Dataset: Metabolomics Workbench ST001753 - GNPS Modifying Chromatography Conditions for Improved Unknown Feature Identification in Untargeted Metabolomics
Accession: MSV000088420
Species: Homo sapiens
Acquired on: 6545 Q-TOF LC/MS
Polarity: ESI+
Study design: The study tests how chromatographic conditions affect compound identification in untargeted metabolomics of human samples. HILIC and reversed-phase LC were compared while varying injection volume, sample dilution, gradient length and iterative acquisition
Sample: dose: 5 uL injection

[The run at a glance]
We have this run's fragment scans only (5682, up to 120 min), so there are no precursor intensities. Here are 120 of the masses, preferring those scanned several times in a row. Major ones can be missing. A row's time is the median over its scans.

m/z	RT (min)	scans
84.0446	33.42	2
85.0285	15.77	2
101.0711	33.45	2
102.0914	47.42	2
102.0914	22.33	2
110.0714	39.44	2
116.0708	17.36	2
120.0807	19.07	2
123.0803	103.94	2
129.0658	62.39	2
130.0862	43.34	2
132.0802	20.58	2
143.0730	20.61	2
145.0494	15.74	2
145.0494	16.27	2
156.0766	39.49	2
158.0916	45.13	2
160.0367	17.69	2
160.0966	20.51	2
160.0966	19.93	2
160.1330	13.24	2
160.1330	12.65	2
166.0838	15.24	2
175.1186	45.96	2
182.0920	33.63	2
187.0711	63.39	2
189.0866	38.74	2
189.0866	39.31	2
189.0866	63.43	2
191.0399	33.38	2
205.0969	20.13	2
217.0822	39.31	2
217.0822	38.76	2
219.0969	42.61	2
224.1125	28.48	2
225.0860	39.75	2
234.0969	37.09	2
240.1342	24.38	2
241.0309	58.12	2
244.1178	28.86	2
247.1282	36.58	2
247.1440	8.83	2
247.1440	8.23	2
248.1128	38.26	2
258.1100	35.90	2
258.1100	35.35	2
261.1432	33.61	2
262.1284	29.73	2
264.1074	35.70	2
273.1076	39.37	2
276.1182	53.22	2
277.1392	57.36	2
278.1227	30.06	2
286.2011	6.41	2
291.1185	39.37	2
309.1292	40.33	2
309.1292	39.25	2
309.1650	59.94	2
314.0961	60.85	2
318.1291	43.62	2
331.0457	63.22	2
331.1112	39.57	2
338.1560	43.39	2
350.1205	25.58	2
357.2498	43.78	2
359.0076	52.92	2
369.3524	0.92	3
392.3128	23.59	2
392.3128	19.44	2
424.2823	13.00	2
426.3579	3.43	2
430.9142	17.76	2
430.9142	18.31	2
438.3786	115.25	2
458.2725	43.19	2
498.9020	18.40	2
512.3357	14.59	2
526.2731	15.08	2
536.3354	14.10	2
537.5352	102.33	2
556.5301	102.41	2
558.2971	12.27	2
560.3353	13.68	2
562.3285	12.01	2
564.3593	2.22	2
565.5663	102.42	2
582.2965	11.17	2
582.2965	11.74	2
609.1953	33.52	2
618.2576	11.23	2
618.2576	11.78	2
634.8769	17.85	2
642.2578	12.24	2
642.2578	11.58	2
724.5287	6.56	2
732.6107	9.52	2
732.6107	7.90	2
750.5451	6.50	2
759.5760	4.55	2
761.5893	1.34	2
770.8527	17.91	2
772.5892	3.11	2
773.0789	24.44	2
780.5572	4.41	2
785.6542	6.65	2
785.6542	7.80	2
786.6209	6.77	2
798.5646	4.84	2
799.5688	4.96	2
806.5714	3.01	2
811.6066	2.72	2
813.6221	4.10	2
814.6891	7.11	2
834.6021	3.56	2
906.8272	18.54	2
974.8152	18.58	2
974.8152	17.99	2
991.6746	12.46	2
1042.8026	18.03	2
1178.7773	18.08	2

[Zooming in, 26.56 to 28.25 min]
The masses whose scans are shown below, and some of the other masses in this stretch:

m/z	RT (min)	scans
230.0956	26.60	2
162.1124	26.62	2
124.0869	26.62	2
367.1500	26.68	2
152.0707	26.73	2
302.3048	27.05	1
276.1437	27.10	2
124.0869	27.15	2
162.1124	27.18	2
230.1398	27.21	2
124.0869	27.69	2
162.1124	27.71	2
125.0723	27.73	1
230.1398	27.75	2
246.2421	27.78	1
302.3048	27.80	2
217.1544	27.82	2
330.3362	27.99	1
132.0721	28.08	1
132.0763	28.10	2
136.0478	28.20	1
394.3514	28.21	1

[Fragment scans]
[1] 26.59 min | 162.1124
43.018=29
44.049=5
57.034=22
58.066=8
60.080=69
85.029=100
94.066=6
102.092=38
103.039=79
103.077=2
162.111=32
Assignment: The ion is C7H16NO3+. Estimated probability 1.00.
Assigned peaks:
- 162.111 = C7H16NO3+ (precursor)
- 103.039 = C4H7O3+
- 102.092 = C5H12NO+
- 85.029 = C4H5O2+
- 60.080 = C3H10N+
- 57.034 = C3H5O+
- 44.049 = C2H6N+
- 43.018 = C2H3O+

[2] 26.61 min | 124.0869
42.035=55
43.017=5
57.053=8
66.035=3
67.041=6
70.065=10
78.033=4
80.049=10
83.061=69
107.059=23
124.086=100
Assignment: The ion is C6H10N3+. May be an in-source fragment. Estimated probability 1.00.
Assigned peaks:
- 124.086 = C6H10N3+ (precursor)
- 107.059 = C6H7N2+
- 83.061 = C4H7N2+
- 80.049 = C5H6N+
- 78.033 = C5H4N+
- 70.065 = C4H8N+
- 66.035 = C4H4N+
- 42.035 = C2H4N+

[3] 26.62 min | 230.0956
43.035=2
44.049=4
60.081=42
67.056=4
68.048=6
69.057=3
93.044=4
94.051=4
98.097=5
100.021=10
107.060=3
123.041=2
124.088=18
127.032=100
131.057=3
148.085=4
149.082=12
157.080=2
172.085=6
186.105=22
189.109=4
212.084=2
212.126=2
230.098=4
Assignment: Level 3: C9H16N3O2S | [M]+ | Ergothioneine or isomer | c1(=S)[nH]cc(CC(C(=O)O)[N+](C)(C)C)[nH]1. Belongs to Organic acids and derivatives > Carboxylic acids and derivatives.
Assigned peaks:
- 186.105 = C8H16N3S+
- 127.032 = C5H7N2S+
- 100.021 = C4H6NS+
- 60.081 = C3H10N+

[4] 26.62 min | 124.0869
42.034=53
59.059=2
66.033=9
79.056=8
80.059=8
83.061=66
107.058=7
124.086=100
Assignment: The ion is C6H10N3+. May be an in-source fragment. Estimated probability 1.00.
Assigned peaks:
- 124.086 = C6H10N3+ (precursor)
- 83.061 = C4H7N2+
- 66.033 = C4H4N+
- 42.034 = C2H4N+

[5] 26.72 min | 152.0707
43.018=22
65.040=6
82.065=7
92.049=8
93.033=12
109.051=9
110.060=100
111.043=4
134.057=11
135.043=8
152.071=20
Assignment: The ion is C8H10NO2+. Estimated probability 1.00.
Assigned peaks:
- 152.071 = C8H10NO2+ (precursor)
- 135.043 = C8H7O2+
- 110.060 = C6H8NO+
- 93.033 = C6H5O+
- 92.049 = C6H6N+
- 82.065 = C5H8N+
- 43.018 = C2H3O+

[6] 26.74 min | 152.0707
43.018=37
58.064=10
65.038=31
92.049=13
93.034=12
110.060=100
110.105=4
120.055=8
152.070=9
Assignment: Acetaminophen, CC(=O)Nc1ccc(O)cc1; C8H9NO2, [M+H]+. No standard was run. Estimated probability 0.91.
Assigned peaks:
- 152.070 = C8H10NO2+ (precursor)
- 110.060 = C6H8NO+
- 93.034 = C6H5O+ from *c1ccc(O)cc1
- 92.049 = C6H6N+
- 65.038 = C5H5+
- 43.018 = C2H3O+
Candidates for C8H9NO2 [M+H]+, with the chance of each:
- 91% Acetaminophen, CC(=O)Nc1ccc(O)cc1
- 9% not listed

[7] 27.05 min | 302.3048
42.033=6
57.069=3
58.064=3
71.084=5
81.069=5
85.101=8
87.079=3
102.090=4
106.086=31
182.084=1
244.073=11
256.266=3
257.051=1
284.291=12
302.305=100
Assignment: The ion is C18H40NO2+. Estimated probability 0.96.
Assigned peaks:
- 302.305 = C18H40NO2+ (precursor)
- 85.101 = C6H13+
- 81.069 = C6H9+
- 57.069 = C4H9+

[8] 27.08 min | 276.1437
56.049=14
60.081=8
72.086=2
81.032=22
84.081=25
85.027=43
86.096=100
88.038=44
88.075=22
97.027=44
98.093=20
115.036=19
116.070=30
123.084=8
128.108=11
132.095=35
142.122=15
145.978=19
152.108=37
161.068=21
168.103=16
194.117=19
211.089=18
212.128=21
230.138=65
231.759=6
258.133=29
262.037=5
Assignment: The ion is C12H22NO6+. Estimated probability 0.97.
Assigned peaks:
- 258.133 = C12H20NO5+
- 230.138 = C11H20NO4+
- 212.128 = C11H18NO3+
- 194.117 = C11H16NO2+
- 142.122 = C8H16NO+
- 128.108 = C7H14NO+
- 116.070 = C5H10NO2+
- 97.027 = C5H5O2+
- 88.075 = C4H10NO+
- 86.096 = C5H12N+
- 84.081 = C5H10N+
- 60.081 = C3H10N+
- 56.049 = C3H6N+
Candidates for C12H23NO7 [M+H-H2O]+, with the chance of each:
- 7% CC(C)CC(NC(C=O)C(O)C(O)C(O)CO)C(=O)O
- 7% CC(C)CC(NCC(=O)C(O)C(O)C(O)CO)C(=O)O
- 86% not listed

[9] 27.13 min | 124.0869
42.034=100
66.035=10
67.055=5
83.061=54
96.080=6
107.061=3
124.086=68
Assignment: The ion is C6H10N3+. Estimated probability 0.98.
Assigned peaks:
- 124.086 = C6H10N3+ (precursor)
- 83.061 = C4H7N2+
- 67.055 = C5H7+
- 66.035 = C4H4N+
- 42.034 = C2H4N+

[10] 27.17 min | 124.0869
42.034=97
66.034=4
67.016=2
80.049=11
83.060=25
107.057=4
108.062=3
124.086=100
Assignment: The ion is C6H10N3+. May be an in-source fragment. Estimated probability 0.98.
Assigned peaks:
- 124.086 = C6H10N3+ (precursor)
- 83.060 = C4H7N2+
- 80.049 = C5H6N+
- 66.034 = C4H4N+
- 42.034 = C2H4N+

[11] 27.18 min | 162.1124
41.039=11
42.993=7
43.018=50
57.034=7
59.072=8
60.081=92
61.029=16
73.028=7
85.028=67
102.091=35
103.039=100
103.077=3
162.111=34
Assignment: The ion is C7H16NO3+. Estimated probability 1.00. Class: Organonitrogen compounds.
Assigned peaks:
- 162.111 = C7H16NO3+ (precursor)
- 103.039 = C4H7O3+
- 102.091 = C5H12NO+
- 85.028 = C4H5O2+
- 73.028 = C3H5O2+
- 61.029 = C2H5O2+
- 60.081 = C3H10N+
- 57.034 = C3H5O+
- 43.018 = C2H3O+
- 41.039 = C3H5+

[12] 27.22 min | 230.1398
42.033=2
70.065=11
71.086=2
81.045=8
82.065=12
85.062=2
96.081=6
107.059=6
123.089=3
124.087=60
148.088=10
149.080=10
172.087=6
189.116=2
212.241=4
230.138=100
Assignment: The ion is C12H16N5+. Estimated probability 0.94. Class: Diazines.
Assigned peaks:
- 230.138 = C12H16N5+ (precursor)
- 172.087 = C10H10N3+
- 124.087 = C6H10N3+
- 96.081 = C6H10N+
- 82.065 = C5H8N+
- 81.045 = C4H5N2+
- 70.065 = C4H8N+

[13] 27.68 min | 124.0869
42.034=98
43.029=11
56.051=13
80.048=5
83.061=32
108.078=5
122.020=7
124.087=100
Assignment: The ion is C6H10N3+. Estimated probability 0.98.
Assigned peaks:
- 124.087 = C6H10N3+ (precursor)
- 83.061 = C4H7N2+
- 42.034 = C2H4N+

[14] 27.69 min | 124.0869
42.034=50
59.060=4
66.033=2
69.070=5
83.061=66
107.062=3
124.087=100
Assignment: The ion is C6H10N3+. Estimated probability 0.98.
Assigned peaks:
- 124.087 = C6H10N3+ (precursor)
- 83.061 = C4H7N2+
- 69.070 = C5H9+
- 59.060 = C2H7N2+
- 42.034 = C2H4N+

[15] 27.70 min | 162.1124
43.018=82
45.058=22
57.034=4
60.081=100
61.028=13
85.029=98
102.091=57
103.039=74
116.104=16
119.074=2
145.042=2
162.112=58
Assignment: The ion is C7H16NO3+. Estimated probability 1.00. Class: Organonitrogen compounds.
Assigned peaks:
- 162.112 = C7H16NO3+ (precursor)
- 103.039 = C4H7O3+
- 102.091 = C5H12NO+
- 85.029 = C4H5O2+
- 61.028 = C2H5O2+
- 60.081 = C3H10N+
- 43.018 = C2H3O+

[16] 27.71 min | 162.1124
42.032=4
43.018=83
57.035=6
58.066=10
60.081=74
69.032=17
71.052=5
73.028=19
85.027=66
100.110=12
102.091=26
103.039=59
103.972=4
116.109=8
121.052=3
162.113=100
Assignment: The ion is C7H16NO3+. Estimated probability 1.00. Class: Organonitrogen compounds.
Assigned peaks:
- 162.113 = C7H16NO3+ (precursor)
- 103.039 = C4H7O3+
- 102.091 = C5H12NO+
- 73.028 = C3H5O2+
- 60.081 = C3H10N+
- 58.066 = C3H8N+
- 43.018 = C2H3O+

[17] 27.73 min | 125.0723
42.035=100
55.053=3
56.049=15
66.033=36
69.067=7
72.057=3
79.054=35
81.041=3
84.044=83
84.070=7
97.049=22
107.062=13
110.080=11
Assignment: The ion is C6H9N2O+. Estimated probability 0.92.
Assigned peaks:
- 84.044 = C4H6NO+
- 66.033 = C4H4N+
- 56.049 = C3H6N+
- 42.035 = C2H4N+

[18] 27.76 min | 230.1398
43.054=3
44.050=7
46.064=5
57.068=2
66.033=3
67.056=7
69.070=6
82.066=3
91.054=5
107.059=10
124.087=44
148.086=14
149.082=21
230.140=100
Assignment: The ion is C12H16N5+. Estimated probability 1.00.
Assigned peaks:
- 230.140 = C12H16N5+ (precursor)
- 149.082 = C7H9N4+
- 148.086 = C8H10N3+
- 124.087 = C6H10N3+
- 91.054 = C7H7+
- 82.066 = C5H8N+
- 69.070 = C5H9+
- 66.033 = C4H4N+
- 46.064 = C2H8N+
- 44.050 = C2H6N+
- 43.054 = C3H7+

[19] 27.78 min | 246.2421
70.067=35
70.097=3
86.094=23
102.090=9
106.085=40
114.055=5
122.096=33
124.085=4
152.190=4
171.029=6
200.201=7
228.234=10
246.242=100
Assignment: Ion formula probably C14H32NO2+.

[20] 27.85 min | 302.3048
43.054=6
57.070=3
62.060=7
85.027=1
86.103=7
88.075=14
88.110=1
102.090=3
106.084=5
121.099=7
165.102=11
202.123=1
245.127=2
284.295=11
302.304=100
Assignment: C18H40NO2+; most likely C18H39NO2 as [M+H]+. No structure assigned. Estimated probability 0.97.
Assigned peaks:
- 302.304 = C18H40NO2+ (precursor)
- 284.295 = C18H38NO+
- 88.075 = C4H10NO+
- 62.060 = C2H8NO+
- 57.070 = C4H9+
- 43.054 = C3H7+
Candidates, with the chance of each:
- 30% 2,2'-(Tetradecylimino)diethanol, CCCCCCCCCCCCCCN(CCO)CCO as [M+H]+
- 20% stearic acid, CCCCCCCCCCCCCCCCCC(=O)O as [M+NH4]+
- 50% not listed

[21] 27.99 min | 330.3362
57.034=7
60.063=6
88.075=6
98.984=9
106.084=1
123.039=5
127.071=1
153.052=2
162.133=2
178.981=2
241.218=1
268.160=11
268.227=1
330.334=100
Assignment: Ion formula probably C20H44NO2+. A better scan would help confirm this.

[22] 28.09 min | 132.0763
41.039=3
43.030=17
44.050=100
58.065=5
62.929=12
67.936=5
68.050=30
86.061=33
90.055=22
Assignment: Creatine, C4H9N3O2, [M+H]+, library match (level 2). SMILES CN(CC(=O)O)C(=N)N. Compound class: Carboxylic acids and derivatives.
Assigned peaks:
- 90.055 = C3H8NO2+
- 44.050 = C2H6N+

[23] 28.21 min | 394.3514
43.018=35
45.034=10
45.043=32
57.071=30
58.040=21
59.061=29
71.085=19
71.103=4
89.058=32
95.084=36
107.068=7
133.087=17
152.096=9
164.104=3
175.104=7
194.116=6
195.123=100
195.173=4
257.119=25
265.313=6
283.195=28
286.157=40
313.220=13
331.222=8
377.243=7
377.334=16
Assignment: Low-mass fragments fit 133.087 C6H13O3+, 71.085 C5H11+, 59.061 C2H7N2+, 57.071 C4H9+, 45.034 C2H5O+, 43.018 C2H3O+.

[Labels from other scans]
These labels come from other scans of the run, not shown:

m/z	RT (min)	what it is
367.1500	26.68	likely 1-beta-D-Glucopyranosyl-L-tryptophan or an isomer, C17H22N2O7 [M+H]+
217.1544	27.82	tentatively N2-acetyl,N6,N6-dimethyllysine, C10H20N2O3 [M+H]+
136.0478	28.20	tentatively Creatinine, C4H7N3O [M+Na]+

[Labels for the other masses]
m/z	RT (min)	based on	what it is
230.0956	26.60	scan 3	tentatively Ergothioneine or an isomer, C9H16N3O2S [M]+
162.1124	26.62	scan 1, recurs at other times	C7H16NO3+ (perhaps background, or a peak's tail)
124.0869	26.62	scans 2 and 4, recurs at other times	C6H10N3+ (perhaps background, or a peak's tail)
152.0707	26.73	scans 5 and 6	Acetaminophen, C8H9NO2 [M+H]+
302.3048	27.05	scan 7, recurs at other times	C18H40NO2+ (perhaps background, or a peak's tail)
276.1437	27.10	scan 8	C12H22NO6+
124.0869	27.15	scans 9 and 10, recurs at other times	C6H10N3+ (perhaps background, or a peak's tail)
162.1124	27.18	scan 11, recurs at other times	C7H16NO3+ (perhaps background, or a peak's tail)
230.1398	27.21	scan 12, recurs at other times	C12H16N5+ (perhaps background, or a peak's tail)
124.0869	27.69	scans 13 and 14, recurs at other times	C6H10N3+ (perhaps background, or a peak's tail)
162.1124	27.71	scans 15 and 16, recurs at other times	C7H16NO3+ (perhaps background, or a peak's tail)
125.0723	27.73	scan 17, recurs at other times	C6H9N2O+ (perhaps background, or a peak's tail)
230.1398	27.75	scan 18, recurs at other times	C12H16N5+ (perhaps background, or a peak's tail)
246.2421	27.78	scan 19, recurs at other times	tentatively C14H32NO2+ (perhaps background, or a peak's tail)
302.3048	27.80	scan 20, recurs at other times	probably C18H39NO2 [M+H]+ (perhaps background, or a peak's tail)
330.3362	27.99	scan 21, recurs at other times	tentatively C20H44NO2+ (perhaps background, or a peak's tail)
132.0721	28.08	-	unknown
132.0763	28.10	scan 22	putatively Creatine, C4H9N3O2 [M+H]+
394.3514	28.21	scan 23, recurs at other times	unknown (perhaps background, or a peak's tail)